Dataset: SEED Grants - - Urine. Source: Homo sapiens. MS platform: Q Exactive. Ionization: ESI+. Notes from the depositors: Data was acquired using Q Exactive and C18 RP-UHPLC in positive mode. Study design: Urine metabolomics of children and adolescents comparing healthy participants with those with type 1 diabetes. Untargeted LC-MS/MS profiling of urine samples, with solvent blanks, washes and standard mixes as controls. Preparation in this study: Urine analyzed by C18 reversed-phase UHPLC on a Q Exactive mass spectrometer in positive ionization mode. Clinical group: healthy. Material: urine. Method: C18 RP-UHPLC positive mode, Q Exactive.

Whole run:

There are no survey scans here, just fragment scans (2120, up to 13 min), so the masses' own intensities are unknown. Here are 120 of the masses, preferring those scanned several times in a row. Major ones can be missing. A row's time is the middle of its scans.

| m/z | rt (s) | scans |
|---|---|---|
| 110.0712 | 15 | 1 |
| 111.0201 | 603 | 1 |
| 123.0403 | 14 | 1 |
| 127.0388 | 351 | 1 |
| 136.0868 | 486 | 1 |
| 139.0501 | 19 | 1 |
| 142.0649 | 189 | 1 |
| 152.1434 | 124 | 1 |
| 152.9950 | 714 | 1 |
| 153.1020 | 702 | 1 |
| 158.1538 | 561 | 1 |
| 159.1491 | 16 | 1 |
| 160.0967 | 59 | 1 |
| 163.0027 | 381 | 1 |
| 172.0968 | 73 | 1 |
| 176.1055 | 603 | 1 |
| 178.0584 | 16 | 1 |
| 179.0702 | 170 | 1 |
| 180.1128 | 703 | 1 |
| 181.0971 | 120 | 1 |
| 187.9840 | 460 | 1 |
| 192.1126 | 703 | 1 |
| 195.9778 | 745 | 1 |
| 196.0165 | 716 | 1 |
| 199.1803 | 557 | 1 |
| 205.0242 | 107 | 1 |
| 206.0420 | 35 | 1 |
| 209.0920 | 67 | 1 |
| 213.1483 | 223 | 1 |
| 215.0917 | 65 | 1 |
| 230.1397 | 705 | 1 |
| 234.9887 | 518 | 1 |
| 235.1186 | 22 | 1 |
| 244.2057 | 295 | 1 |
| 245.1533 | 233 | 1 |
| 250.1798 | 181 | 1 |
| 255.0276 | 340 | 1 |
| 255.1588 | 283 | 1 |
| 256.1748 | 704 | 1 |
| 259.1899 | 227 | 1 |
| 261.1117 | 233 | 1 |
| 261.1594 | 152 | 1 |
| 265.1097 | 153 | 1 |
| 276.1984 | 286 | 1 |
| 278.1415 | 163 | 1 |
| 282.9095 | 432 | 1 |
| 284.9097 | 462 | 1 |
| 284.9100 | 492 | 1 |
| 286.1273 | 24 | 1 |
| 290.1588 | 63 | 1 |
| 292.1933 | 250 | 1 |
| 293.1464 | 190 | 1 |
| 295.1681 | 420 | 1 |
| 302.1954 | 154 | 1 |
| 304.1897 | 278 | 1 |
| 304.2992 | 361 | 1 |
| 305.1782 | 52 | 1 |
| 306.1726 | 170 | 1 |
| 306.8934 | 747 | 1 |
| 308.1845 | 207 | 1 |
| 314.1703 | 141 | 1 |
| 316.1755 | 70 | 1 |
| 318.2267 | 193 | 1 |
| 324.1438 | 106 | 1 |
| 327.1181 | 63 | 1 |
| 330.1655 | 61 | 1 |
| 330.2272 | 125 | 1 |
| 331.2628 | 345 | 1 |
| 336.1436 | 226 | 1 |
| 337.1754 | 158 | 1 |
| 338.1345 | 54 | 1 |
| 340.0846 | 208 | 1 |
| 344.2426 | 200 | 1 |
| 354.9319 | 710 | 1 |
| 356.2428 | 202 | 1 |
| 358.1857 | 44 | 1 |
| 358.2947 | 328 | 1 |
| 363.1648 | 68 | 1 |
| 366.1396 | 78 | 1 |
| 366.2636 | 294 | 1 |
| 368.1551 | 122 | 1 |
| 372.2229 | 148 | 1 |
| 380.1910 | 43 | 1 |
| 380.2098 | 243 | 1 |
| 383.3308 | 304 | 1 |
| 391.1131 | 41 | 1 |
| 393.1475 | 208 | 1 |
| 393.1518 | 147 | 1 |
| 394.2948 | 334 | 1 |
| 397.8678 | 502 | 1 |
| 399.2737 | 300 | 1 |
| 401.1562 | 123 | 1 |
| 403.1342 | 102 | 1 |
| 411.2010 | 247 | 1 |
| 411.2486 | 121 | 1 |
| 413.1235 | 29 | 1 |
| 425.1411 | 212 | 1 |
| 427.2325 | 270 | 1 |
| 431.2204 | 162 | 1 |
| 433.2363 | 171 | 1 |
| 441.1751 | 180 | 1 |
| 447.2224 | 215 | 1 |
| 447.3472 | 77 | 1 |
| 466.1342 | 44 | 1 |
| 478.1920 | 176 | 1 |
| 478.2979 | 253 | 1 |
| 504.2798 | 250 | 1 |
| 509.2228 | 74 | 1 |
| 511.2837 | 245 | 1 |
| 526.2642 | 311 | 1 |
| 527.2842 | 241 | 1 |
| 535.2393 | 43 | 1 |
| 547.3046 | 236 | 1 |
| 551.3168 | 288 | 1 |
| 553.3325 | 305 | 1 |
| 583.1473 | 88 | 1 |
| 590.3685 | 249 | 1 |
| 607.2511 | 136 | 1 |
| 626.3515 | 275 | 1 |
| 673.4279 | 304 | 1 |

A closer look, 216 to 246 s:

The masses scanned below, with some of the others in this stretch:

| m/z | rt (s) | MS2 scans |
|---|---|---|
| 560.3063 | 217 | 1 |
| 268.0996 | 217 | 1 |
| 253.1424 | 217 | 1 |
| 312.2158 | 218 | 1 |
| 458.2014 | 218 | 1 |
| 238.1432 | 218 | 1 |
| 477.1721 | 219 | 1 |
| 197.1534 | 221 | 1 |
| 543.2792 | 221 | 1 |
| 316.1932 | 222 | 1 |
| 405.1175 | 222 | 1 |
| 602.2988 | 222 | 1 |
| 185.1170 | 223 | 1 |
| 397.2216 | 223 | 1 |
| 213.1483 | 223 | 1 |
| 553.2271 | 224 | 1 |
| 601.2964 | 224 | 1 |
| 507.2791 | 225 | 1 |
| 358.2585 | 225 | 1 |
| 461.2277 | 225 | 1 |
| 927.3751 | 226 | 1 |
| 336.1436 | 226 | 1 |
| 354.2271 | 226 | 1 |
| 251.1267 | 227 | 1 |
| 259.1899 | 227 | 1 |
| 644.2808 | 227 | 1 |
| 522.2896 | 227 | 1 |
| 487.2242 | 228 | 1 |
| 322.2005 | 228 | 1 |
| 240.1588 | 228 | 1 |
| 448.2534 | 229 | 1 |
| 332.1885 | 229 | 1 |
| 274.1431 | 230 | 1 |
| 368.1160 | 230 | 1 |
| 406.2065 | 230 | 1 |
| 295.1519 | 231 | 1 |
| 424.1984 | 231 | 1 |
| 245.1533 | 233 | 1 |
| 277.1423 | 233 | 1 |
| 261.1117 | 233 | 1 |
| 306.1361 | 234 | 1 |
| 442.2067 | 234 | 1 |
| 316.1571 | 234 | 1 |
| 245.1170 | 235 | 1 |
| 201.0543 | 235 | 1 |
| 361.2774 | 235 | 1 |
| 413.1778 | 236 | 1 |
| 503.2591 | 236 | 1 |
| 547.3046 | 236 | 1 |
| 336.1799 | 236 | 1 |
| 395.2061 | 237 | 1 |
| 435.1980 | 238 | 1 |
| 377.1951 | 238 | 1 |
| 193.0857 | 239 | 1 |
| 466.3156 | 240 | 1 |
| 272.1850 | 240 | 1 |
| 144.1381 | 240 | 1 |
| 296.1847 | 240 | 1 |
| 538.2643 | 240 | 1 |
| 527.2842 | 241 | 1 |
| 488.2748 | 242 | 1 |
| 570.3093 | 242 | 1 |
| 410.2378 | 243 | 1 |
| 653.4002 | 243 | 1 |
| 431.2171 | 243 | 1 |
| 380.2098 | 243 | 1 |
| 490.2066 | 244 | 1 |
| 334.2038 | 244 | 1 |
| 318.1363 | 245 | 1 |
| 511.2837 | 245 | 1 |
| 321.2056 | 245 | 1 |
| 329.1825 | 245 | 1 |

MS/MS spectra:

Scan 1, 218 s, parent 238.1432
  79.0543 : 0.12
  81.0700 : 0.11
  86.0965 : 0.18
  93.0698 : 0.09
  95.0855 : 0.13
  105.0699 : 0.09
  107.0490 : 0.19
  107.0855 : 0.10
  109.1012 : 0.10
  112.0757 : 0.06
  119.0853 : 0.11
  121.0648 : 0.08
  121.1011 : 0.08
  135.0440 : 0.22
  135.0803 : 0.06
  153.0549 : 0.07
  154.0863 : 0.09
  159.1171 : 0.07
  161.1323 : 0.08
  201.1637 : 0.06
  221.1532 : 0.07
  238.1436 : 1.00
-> Ion C13H20NO3+, likely [M+H]+ of C13H19NO3; structure open.
Annotated peaks:
  79.0543 = C6H7+
  81.0700 = C6H9+
  86.0965 = C5H12N+
  93.0698 = C7H9+
  95.0855 = C7H11+
  105.0699 = C8H9+
  107.0490 = C7H7O+
  107.0855 = C8H11+
  109.1012 = C8H13+
  112.0757 = C6H10NO+
  119.0853 = C9H11+
  121.0648 = C8H9O+
  121.1011 = C9H13+
  135.0440 = C8H7O2+
  135.0803 = C9H11O+
  153.0549 = C8H9O3+ loss of C5H11N
  154.0863 = C8H12NO2+ loss of C5H8O
  159.1171 = C12H15+ loss of CH5NO3
  161.1323 = C12H17+ loss of CH3NO3
  238.1436 = C13H20NO3+ (precursor)

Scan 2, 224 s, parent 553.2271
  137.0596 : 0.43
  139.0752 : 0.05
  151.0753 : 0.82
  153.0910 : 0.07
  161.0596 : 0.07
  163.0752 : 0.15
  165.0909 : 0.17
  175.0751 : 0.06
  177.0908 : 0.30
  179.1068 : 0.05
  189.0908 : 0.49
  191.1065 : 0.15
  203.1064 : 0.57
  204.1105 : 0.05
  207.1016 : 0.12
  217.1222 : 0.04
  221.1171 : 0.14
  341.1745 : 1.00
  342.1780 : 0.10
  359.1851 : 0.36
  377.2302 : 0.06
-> Ion C27H37O12+, likely [M+H]+ of C27H36O12; structure open.
Annotated peaks:
  137.0596 = C8H9O2+
  139.0752 = C8H11O2+
  151.0753 = C9H11O2+
  153.0910 = C9H13O2+
  161.0596 = C10H9O2+
  163.0752 = C10H11O2+
  165.0909 = C10H13O2+
  175.0751 = C11H11O2+
  177.0908 = C11H13O2+
  179.1068 = C11H15O2+
  189.0908 = C12H13O2+
  191.1065 = C12H15O2+
  203.1064 = C13H15O2+
  207.1016 = C12H15O3+
  217.1222 = C14H17O2+
  221.1171 = C13H17O3+
  341.1745 = C21H25O4+
  359.1851 = C21H27O5+

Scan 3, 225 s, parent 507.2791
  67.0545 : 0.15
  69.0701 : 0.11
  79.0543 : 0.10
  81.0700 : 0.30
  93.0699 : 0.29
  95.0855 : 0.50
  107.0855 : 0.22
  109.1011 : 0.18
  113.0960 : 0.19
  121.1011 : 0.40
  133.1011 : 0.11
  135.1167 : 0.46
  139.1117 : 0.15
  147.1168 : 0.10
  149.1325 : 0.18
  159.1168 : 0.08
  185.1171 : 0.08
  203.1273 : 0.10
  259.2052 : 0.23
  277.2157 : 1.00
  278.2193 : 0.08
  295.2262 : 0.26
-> Ion C24H43O11+, likely [M+H]+ of C24H42O11; structure open.
Annotated peaks:
  67.0545 = C5H7+
  69.0701 = C5H9+
  79.0543 = C6H7+
  81.0700 = C6H9+
  93.0699 = C7H9+
  95.0855 = C7H11+
  107.0855 = C8H11+
  109.1011 = C8H13+
  113.0960 = C7H13O+
  121.1011 = C9H13+
  133.1011 = C10H13+
  135.1167 = C10H15+
  139.1117 = C9H15O+
  147.1168 = C11H15+
  149.1325 = C11H17+
  159.1168 = C12H15+
  185.1171 = C10H17O3+
  203.1273 = C10H19O4+
  259.2052 = C18H27O+
  277.2157 = C18H29O2+
  295.2262 = C18H31O3+

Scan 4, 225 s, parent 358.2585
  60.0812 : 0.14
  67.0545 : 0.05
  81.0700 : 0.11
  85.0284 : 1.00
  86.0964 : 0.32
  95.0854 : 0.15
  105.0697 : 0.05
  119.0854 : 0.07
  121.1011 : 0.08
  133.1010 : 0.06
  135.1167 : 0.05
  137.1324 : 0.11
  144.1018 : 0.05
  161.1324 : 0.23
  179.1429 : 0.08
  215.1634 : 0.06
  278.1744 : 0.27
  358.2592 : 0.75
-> acylcarnitine; CAR 12:1;O; C19H35NO5; [M+H]+.
Annotated peaks:
  60.0812 = C3H10N+
  67.0545 = C5H7+
  81.0700 = C6H9+
  85.0284 = C4H5O2+
  86.0964 = C5H12N+
  95.0854 = C7H11+
  105.0697 = C8H9+
  119.0854 = C9H11+
  121.1011 = C9H13+
  133.1010 = C10H13+
  135.1167 = C10H15+
  137.1324 = C10H17+
  144.1018 = C7H14NO2+
  161.1324 = C12H17+
  179.1429 = C12H19O+
  215.1634 = C12H23O3+
  278.1744 = C16H24NO3+
  358.2592 = C19H36NO5+ (precursor)

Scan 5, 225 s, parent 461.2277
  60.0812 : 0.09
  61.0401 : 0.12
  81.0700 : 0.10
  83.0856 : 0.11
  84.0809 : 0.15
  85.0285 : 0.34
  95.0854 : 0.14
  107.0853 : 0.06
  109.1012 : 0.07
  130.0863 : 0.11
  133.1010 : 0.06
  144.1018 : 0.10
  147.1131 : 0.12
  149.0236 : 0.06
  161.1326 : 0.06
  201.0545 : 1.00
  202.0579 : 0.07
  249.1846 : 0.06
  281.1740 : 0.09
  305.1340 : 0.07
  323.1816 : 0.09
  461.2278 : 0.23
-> Tentative formulas, best first: C24H33N2O7+, score 0.56. Under C24H33N2O7+: peaks explained: 323.1816 C13H27N2O7+, 305.1340 C12H21N2O7+, 281.1740 C16H25O4+, 249.1846 C16H25O2+, 201.0545 C12H9O3+, 161.1326 C12H17+, 149.0236 C8H5O3+, 147.1131 C6H15N2O2+, 144.1018 C7H14NO2+, 133.1010 C10H13+, 130.0863 C6H12NO2+, 109.1012 C8H13+, 107.0853 C8H11+, 95.0854 C7H11+, 85.0285 C4H5O2+, 84.0809 C5H10N+, 83.0856 C6H11+, 81.0700 C6H9+, 60.0812 C3H10N+.

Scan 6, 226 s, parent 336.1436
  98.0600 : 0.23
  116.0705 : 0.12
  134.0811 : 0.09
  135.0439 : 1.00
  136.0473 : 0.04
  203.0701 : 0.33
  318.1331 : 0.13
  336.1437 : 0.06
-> Ion C17H22NO6+, likely [M+H]+ of C17H21NO6; structure open.
Annotated peaks:
  98.0600 = C5H8NO+
  116.0705 = C5H10NO2+
  134.0811 = C5H12NO3+
  135.0439 = C8H7O2+
  203.0701 = C12H11O3+
  318.1331 = C17H20NO5+ loss of H2O
  336.1437 = C17H22NO6+ (precursor)

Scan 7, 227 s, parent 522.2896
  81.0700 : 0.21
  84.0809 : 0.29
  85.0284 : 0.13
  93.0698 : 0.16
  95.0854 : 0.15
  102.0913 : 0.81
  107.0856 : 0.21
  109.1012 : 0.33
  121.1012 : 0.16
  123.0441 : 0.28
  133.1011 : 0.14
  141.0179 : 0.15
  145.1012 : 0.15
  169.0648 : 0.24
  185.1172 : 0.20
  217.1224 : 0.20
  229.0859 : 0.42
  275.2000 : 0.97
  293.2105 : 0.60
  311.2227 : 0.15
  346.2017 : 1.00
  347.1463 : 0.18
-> Composition C24H44NO11+; not identified further. Class: Fatty Acyls.
Annotated peaks:
  81.0700 = C6H9+
  85.0284 = C4H5O2+
  93.0698 = C7H9+
  95.0854 = C7H11+
  107.0856 = C8H11+
  109.1012 = C8H13+
  121.1012 = C9H13+
  123.0441 = C7H7O2+
  133.1011 = C10H13+
  141.0179 = C6H5O4+
  145.1012 = C11H13+
  169.0648 = C12H9O+
  185.1172 = C10H17O3+
  217.1224 = C14H17O2+
  229.0859 = C14H13O3+
  275.2000 = C18H27O2+
  293.2105 = C18H29O3+
  311.2227 = C18H31O4+

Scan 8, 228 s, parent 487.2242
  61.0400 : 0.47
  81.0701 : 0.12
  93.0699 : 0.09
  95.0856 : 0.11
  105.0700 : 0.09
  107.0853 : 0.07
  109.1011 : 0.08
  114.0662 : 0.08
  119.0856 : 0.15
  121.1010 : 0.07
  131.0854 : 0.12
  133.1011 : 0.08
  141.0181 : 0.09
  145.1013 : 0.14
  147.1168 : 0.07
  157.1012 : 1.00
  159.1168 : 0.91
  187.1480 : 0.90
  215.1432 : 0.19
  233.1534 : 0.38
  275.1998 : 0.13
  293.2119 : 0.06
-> By mass alone: 159.1168 C12H15+, 157.1012 C12H13+, 147.1168 C11H15+, 145.1013 C11H13+, 133.1011 C10H13+, 131.0854 C10H11+, 121.1010 C9H13+, 119.0856 C9H11+, 114.0662 C4H8N3O+, 109.1011 C8H13+, 107.0853 C8H11+, 105.0700 C8H9+, 95.0856 C7H11+, 93.0699 C7H9+, 81.0701 C6H9+. Tentative formulas, best first: C17H35N4O12+, score 0.10.

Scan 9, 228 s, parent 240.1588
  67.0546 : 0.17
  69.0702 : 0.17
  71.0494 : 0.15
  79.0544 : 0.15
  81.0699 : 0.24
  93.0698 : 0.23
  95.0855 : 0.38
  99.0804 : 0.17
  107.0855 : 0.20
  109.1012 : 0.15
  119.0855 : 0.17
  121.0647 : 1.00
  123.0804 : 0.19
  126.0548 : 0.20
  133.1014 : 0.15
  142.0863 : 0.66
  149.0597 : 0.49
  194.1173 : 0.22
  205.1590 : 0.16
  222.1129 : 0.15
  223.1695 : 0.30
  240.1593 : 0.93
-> Composition C13H22NO3+; not identified further.
Annotated peaks:
  67.0546 = C5H7+
  69.0702 = C5H9+
  71.0494 = C4H7O+
  79.0544 = C6H7+
  81.0699 = C6H9+
  93.0698 = C7H9+
  95.0855 = C7H11+
  99.0804 = C6H11O+
  107.0855 = C8H11+
  109.1012 = C8H13+
  119.0855 = C9H11+
  121.0647 = C8H9O+
  123.0804 = C8H11O+
  133.1014 = C10H13+
  194.1173 = C11H16NO2+ loss of C2H6O
  240.1593 = C13H22NO3+ (precursor)

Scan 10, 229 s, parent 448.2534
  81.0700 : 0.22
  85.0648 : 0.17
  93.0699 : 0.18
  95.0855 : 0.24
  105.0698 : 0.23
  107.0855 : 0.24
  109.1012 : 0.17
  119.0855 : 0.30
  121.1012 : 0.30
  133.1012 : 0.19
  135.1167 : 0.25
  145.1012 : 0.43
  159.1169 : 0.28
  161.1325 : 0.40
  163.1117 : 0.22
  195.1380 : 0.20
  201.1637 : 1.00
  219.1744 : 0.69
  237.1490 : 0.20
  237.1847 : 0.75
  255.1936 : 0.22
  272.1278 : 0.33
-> Ion C21H38NO9+, likely [M+NH4]+ of C21H34O9; structure open.
Annotated peaks:
  81.0700 = C6H9+
  85.0648 = C5H9O+
  93.0699 = C7H9+
  95.0855 = C7H11+
  105.0698 = C8H9+
  107.0855 = C8H11+
  109.1012 = C8H13+
  119.0855 = C9H11+
  121.1012 = C9H13+
  133.1012 = C10H13+
  135.1167 = C10H15+
  145.1012 = C11H13+
  159.1169 = C12H15+
  161.1325 = C12H17+
  163.1117 = C11H15O+
  195.1380 = C12H19O2+
  201.1637 = C15H21+
  219.1744 = C15H23O+
  237.1490 = C14H21O3+
  237.1847 = C15H25O2+

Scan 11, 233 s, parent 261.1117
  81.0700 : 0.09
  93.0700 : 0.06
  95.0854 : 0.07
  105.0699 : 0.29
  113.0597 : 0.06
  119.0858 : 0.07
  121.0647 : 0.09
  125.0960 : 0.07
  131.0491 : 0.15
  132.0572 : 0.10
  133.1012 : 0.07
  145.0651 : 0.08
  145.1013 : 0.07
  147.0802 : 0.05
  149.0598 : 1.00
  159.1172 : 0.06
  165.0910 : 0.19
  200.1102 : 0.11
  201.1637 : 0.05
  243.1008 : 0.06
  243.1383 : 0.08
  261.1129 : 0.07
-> Composition C15H17O4+; not identified further.
Annotated peaks:
  81.0700 = C6H9+
  93.0700 = C7H9+
  95.0854 = C7H11+
  105.0699 = C8H9+
  113.0597 = C6H9O2+
  119.0858 = C9H11+
  121.0647 = C8H9O+
  125.0960 = C8H13O+
  131.0491 = C9H7O+
  133.1012 = C10H13+
  145.0651 = C10H9O+
  145.1013 = C11H13+
  147.0802 = C10H11O+
  149.0598 = C9H9O2+
  159.1172 = C12H15+
  165.0910 = C10H13O2+ loss of C5H4O2
  243.1008 = C15H15O3+ loss of H2O
  261.1129 = C15H17O4+ (precursor)

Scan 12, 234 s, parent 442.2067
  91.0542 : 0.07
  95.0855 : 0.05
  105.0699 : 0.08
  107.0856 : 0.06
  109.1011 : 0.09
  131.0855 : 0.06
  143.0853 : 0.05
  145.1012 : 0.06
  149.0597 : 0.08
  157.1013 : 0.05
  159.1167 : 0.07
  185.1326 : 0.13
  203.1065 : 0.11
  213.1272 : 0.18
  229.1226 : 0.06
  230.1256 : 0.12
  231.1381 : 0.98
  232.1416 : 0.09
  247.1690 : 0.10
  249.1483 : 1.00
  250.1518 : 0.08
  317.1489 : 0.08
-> Ion C21H32NO9+, likely [M+NH4]+ of C21H28O9; structure open.
Annotated peaks:
  91.0542 = C7H7+
  95.0855 = C7H11+
  105.0699 = C8H9+
  107.0856 = C8H11+
  109.1011 = C8H13+
  131.0855 = C10H11+
  143.0853 = C11H11+
  145.1012 = C11H13+
  149.0597 = C9H9O2+
  157.1013 = C12H13+
  159.1167 = C12H15+
  185.1326 = C14H17+
  203.1065 = C13H15O2+
  213.1272 = C15H17O+
  229.1226 = C15H17O2+
  231.1381 = C15H19O2+
  247.1690 = C16H23O2+
  249.1483 = C15H21O3+

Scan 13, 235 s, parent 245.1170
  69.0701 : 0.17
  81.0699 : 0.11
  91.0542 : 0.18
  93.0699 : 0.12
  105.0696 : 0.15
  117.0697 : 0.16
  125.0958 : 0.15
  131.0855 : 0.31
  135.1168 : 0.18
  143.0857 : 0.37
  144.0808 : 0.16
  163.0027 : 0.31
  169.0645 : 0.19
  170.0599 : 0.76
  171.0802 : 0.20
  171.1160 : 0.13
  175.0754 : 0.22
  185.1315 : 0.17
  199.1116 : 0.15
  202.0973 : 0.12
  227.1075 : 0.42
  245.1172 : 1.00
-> Composition C15H17O3+; not identified further.
Annotated peaks:
  69.0701 = C5H9+
  81.0699 = C6H9+
  91.0542 = C7H7+
  93.0699 = C7H9+
  105.0696 = C8H9+
  117.0697 = C9H9+
  125.0958 = C8H13O+
  131.0855 = C10H11+
  143.0857 = C11H11+
  169.0645 = C12H9O+ loss of C3H8O2
  171.0802 = C12H11O+ loss of C3H6O2
  171.1160 = C13H15+ loss of C2H2O3
  175.0754 = C11H11O2+ loss of C4H6O
  199.1116 = C14H15O+ loss of CH2O2
  227.1075 = C15H15O2+ loss of H2O
  245.1172 = C15H17O3+ (precursor)

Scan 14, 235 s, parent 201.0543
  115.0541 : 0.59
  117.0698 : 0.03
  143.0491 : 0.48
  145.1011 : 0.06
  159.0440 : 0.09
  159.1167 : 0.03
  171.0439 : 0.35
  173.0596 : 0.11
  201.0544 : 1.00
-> Level 3: related to the [M+H]+ ion of 1-hydroxy-2-naphthoic acid, O=C(O)c1ccc2ccccc2c1O, with +C (+12.0000 Da). (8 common, 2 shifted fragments) Likely C12H8O3, observed as [M+H]+. The scaffold is a hypothesis.
Annotated peaks:
  115.0541 = C9H7+ loss of C3H2O3
  117.0698 = C9H9+ loss of C3O3
  143.0491 = C10H7O+ loss of C2H2O2
  171.0439 = C11H7O2+ loss of CH2O
  173.0596 = C11H9O2+ loss of CO
  201.0544 = C12H9O3+ (precursor)

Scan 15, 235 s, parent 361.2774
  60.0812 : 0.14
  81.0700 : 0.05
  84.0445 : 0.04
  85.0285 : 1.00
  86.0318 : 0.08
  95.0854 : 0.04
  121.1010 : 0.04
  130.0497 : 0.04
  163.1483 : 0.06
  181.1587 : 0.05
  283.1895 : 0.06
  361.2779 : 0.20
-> Tentative composition C19H38NO5+. What was isolated is the M+1 isotope of that ion.

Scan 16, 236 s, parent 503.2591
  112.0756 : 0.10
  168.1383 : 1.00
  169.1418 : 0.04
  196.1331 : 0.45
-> Tentative composition C23H39N2O10+. This ion alone may not settle the call.
Annotated peaks:
  112.0756 = C6H10NO+
  168.1383 = C10H18NO+
  196.1331 = C11H18NO2+

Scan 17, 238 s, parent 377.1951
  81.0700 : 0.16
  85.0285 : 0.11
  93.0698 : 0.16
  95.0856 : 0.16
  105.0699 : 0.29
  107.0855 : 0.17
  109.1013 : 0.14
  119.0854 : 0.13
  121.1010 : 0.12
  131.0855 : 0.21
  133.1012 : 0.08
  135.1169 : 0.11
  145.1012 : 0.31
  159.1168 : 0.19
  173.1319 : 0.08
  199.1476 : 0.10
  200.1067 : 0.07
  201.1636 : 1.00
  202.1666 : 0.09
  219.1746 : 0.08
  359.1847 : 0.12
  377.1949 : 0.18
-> Composition C21H29O6+; not identified further.
Annotated peaks:
  81.0700 = C6H9+
  85.0285 = C4H5O2+
  93.0698 = C7H9+
  95.0856 = C7H11+
  105.0699 = C8H9+
  107.0855 = C8H11+
  109.1013 = C8H13+
  119.0854 = C9H11+
  121.1010 = C9H13+
  131.0855 = C10H11+
  133.1012 = C10H13+
  135.1169 = C10H15+
  145.1012 = C11H13+
  159.1168 = C12H15+
  173.1319 = C13H17+
  199.1476 = C15H19+
  201.1636 = C15H21+
  219.1746 = C15H23O+
  359.1847 = C21H27O5+ loss of H2O
  377.1949 = C21H29O6+ (precursor)

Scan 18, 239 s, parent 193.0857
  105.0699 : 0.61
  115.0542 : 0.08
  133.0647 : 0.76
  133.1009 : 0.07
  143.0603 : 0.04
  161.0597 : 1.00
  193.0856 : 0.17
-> Composition C11H13O3+; not identified further.
Annotated peaks:
  105.0699 = C8H9+ loss of C3H4O3
  115.0542 = C9H7+ loss of C2H6O3
  133.0647 = C9H9O+ loss of C2H4O2
  161.0597 = C10H9O2+ loss of CH4O
  193.0856 = C11H13O3+ (precursor)

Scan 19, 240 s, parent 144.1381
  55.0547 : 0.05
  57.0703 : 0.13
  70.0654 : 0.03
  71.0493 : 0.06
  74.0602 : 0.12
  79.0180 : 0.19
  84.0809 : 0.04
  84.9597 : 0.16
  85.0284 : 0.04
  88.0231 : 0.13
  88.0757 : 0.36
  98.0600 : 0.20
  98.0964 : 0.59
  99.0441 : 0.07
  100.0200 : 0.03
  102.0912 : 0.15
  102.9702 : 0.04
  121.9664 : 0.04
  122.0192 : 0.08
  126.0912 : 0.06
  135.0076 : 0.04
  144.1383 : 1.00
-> Ion C8H18NO+, likely [M+H]+ of C8H17NO; structure open.
Ranked candidates for C8H17NO [M+H]+:
  Octanamide, CCCCCCCC(N)=O, p=0.10
  none of these, p=0.90
Annotated peaks:
  55.0547 = C4H7+ loss of C4H11NO
  57.0703 = C4H9+ loss of C4H9NO
  70.0654 = C4H8N+ loss of C4H10O
  71.0493 = C4H7O+ loss of C4H11N
  74.0602 = C3H8NO+ loss of C5H10
  84.0809 = C5H10N+ loss of C3H8O
  88.0757 = C4H10NO+ loss of C4H8
  98.0964 = C6H12N+ loss of C2H6O
  102.0912 = C5H12NO+ loss of C3H6
  144.1383 = C8H18NO+ (precursor)

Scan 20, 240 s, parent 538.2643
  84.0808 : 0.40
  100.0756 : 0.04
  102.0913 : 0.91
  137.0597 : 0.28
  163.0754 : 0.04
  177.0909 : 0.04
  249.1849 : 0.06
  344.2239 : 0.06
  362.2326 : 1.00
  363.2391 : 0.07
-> Tentative composition C27H40NO10+.
Annotated peaks:
  84.0808 = C5H10N+
  100.0756 = C5H10NO+
  102.0913 = C5H12NO+
  137.0597 = C8H9O2+
  163.0754 = C10H11O2+
  177.0909 = C11H13O2+
  249.1849 = C16H25O2+
  362.2326 = C21H32NO4+
  363.2391 = C18H35O7+

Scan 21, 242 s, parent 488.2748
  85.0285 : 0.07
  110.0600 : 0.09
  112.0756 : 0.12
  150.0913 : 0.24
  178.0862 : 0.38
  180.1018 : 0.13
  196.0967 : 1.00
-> By mass alone: 150.0913 C9H12NO+, 112.0756 C6H10NO+, 110.0600 C6H8NO+, 85.0285 C4H5O2+. Tentative formulas, best first: C26H38N3O6+, score 0.42.

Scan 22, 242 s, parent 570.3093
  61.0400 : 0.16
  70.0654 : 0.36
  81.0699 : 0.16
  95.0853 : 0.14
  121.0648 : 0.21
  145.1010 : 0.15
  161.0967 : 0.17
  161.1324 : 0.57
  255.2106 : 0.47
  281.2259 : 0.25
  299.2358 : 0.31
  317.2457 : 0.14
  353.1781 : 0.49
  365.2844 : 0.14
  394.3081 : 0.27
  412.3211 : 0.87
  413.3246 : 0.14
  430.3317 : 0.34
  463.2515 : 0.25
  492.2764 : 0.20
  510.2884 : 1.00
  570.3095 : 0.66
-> Ion C29H48NO8S+, likely [M+H]+ of C29H47NO8S; structure open.
Annotated peaks:
  70.0654 = C4H8N+
  81.0699 = C6H9+
  95.0853 = C7H11+
  121.0648 = C8H9O+
  145.1010 = C11H13+
  161.0967 = C11H13O+
  161.1324 = C12H17+
  255.2106 = C19H27+
  281.2259 = C21H29+
  299.2358 = C21H31O+
  353.1781 = C19H29O4S+
  365.2844 = C26H37O+
  394.3081 = C24H42O4+•
  412.3211 = C27H42NO2+
  430.3317 = C27H44NO3+
  463.2515 = C26H39O5S+
  492.2764 = C27H42NO5S+ loss of C2H6O3
  510.2884 = C27H44NO6S+ loss of C2H4O2
  570.3095 = C29H48NO8S+ (precursor)

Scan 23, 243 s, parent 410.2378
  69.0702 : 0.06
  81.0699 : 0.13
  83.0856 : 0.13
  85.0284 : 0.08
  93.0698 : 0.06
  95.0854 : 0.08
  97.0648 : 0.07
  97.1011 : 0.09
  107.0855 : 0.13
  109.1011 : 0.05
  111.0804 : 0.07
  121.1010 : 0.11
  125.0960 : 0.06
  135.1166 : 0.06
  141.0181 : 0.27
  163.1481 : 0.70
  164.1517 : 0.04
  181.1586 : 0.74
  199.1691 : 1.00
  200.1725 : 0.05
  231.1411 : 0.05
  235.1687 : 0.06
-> Ion C18H36NO9+, likely [M+NH4]+ of C18H32O9; structure open.
Annotated peaks:
  69.0702 = C5H9+
  81.0699 = C6H9+
  83.0856 = C6H11+
  85.0284 = C4H5O2+
  93.0698 = C7H9+
  95.0854 = C7H11+
  97.0648 = C6H9O+
  97.1011 = C7H13+
  107.0855 = C8H11+
  109.1011 = C8H13+
  111.0804 = C7H11O+
  121.1010 = C9H13+
  125.0960 = C8H13O+
  135.1166 = C10H15+
  141.0181 = C6H5O4+
  163.1481 = C12H19+
  181.1586 = C12H21O+
  199.1691 = C12H23O2+
  235.1687 = C15H23O2+

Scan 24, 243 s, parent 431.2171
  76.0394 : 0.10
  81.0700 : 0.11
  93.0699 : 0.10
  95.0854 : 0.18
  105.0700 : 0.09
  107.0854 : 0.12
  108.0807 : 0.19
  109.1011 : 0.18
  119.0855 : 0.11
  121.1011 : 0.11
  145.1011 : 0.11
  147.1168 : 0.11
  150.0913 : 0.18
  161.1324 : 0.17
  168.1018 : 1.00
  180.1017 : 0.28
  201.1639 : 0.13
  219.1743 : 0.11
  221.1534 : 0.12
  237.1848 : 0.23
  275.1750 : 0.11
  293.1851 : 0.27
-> Tentative formulas, best first: C23H31N2O6+, score 0.67. Under C23H31N2O6+: fragment formulas: 293.1851 C16H25N2O3+, 275.1750 C16H23N2O2+, 237.1848 C15H25O2+, 221.1534 C14H21O2+, 219.1743 C15H23O+, 201.1639 C15H21+, 180.1017 C10H14NO2+, 168.1018 C9H14NO2+, 161.1324 C12H17+, 150.0913 C9H12NO+, 147.1168 C11H15+, 145.1011 C11H13+, 121.1011 C9H13+, 119.0855 C9H11+, 109.1011 C8H13+, 108.0807 C7H10N+, 107.0854 C8H11+, 105.0700 C8H9+, 95.0854 C7H11+, 93.0699 C7H9+, 81.0700 C6H9+, 76.0394 C2H6NO2+.

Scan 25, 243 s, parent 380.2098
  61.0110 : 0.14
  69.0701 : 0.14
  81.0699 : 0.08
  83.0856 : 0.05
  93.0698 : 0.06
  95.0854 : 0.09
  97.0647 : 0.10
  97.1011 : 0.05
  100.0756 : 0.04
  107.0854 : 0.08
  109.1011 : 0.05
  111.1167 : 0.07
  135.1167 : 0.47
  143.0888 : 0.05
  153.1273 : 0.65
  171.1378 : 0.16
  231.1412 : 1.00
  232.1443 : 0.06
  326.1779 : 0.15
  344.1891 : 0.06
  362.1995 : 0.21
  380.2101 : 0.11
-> Tentative composition C17H34NO6S+.
Annotated peaks:
  61.0110 = C2H5S+
  69.0701 = C5H9+
  81.0699 = C6H9+
  83.0856 = C6H11+
  93.0698 = C7H9+
  95.0854 = C7H11+
  97.0647 = C6H9O+
  97.1011 = C7H13+
  100.0756 = C5H10NO+
  107.0854 = C8H11+
  109.1011 = C8H13+
  111.1167 = C8H15+
  135.1167 = C10H15+
  143.0888 = C8H15S+
  153.1273 = C10H17O+
  171.1378 = C10H19O2+
  231.1412 = C12H23O2S+
  326.1779 = C17H28NO3S+ loss of 3 H2O
  344.1891 = C17H30NO4S+ loss of 2 H2O
  362.1995 = C17H32NO5S+ loss of H2O
  380.2101 = C17H34NO6S+ (precursor)

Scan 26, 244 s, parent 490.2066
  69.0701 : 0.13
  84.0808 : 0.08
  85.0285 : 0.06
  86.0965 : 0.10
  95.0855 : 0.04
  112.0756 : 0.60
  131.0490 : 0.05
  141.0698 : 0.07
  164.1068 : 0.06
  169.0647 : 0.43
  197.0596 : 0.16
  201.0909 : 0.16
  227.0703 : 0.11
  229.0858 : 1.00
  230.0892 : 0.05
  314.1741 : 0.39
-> Ion C25H32NO9+, likely [M+H]+ of C25H31NO9; structure open.
Ranked candidates for C25H31NO9 [M+H]+:
  COc1cc(C=CC=CC=CC(=O)N2CCCCC2)ccc1OC1OC(C(=O)O)C(O)C(O)C1O (in silico), p=0.15
  none of these, p=0.85
Annotated peaks:
  69.0701 = C5H9+
  84.0808 = C5H10N+
  85.0285 = C4H5O2+
  86.0965 = C5H12N+
  95.0855 = C7H11+
  112.0756 = C6H10NO+
  131.0490 = C9H7O+
  141.0698 = C11H9+
  164.1068 = C10H14NO+
  169.0647 = C12H9O+
  197.0596 = C13H9O2+
  201.0909 = C13H13O2+
  227.0703 = C14H11O3+
  229.0858 = C14H13O3+
  314.1741 = C19H24NO3+

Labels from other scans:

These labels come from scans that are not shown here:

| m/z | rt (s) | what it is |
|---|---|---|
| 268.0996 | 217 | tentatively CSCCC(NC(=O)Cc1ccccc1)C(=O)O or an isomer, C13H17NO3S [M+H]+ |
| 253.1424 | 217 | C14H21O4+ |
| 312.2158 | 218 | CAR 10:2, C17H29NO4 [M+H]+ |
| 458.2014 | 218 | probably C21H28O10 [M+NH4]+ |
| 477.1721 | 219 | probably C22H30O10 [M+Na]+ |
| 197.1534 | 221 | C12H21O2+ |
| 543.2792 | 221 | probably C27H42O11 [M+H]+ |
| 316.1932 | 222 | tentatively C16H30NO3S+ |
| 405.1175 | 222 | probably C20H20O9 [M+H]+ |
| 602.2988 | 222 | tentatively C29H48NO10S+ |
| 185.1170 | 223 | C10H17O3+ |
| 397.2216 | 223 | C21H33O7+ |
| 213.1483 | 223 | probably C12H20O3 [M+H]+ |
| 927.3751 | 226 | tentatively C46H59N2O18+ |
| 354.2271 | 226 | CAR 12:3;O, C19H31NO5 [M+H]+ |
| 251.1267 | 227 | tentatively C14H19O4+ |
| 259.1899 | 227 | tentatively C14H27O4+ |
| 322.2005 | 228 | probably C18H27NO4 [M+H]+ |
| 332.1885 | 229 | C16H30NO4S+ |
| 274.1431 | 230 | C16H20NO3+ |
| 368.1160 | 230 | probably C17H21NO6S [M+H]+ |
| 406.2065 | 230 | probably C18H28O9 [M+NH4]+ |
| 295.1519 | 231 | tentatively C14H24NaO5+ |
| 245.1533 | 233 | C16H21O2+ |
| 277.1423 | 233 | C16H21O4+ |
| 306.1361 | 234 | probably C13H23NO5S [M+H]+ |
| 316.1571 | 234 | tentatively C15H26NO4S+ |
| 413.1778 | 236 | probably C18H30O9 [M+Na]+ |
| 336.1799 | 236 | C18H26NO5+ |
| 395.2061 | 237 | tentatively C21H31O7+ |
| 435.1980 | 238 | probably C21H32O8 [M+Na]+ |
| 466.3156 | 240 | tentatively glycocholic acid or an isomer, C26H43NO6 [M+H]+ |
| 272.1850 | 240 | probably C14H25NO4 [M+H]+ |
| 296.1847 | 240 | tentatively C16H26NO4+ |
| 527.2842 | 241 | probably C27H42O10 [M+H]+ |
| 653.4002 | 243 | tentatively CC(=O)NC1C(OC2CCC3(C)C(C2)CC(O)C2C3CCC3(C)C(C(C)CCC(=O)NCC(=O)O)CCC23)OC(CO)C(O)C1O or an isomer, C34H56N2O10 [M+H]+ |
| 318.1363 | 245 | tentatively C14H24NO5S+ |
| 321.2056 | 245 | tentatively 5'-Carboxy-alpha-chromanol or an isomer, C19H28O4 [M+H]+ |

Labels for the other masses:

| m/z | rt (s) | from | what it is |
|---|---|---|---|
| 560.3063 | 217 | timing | probably [M+NH4]+ of the molecule that gives 543.2792 (C27H42O11) |
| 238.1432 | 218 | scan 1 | probably C13H19NO3 [M+H]+ |
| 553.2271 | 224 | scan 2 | probably C27H36O12 [M+H]+ |
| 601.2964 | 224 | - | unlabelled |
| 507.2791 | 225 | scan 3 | probably C24H42O11 [M+H]+ |
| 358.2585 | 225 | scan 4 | CAR 12:1;O, C19H35NO5 [M+H]+ |
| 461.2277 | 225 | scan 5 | unlabelled |
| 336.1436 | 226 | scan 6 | probably C17H21NO6 [M+H]+ |
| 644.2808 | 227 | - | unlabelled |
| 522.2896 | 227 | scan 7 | C24H44NO11+ |
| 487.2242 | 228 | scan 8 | unlabelled |
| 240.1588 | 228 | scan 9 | C13H22NO3+ |
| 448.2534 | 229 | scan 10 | probably C21H34O9 [M+NH4]+ |
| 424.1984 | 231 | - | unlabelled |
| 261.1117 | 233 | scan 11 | C15H17O4+ |
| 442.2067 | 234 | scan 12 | probably C21H28O9 [M+NH4]+ |
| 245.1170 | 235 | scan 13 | C15H17O3+ |
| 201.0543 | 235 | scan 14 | probably C12H8O3 [M+H]+ |
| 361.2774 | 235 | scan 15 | perhaps an isotope peak of C19H38NO5+ |
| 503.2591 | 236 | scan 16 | tentatively C23H39N2O10+ |
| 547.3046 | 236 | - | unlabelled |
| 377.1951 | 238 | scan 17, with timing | probably [M+H-2H2O]+ of the molecule that gives 435.1980 (C21H32O8) |
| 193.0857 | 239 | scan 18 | C11H13O3+ |
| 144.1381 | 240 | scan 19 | probably C8H17NO [M+H]+ |
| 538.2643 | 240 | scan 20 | tentatively C27H40NO10+ |
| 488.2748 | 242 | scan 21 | unlabelled |
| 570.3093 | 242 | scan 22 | probably C29H47NO8S [M+H]+ |
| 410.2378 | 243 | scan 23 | probably C18H32O9 [M+NH4]+ |
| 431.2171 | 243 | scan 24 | unlabelled |
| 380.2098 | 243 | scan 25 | tentatively C17H34NO6S+ |
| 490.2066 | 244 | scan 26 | probably C25H31NO9 [M+H]+ |
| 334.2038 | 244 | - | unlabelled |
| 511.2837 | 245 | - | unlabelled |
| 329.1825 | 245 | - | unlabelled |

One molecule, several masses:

- At 221 s, 2 masses probably come from one molecule, C27H42O11: 543.2792 [M+H]+ and 560.3063 [M+NH4]+.
- At 238 s, 2 masses probably come from one molecule, C21H32O8: 435.1980 [M+Na]+ and 377.1951 [M+H-2H2O]+.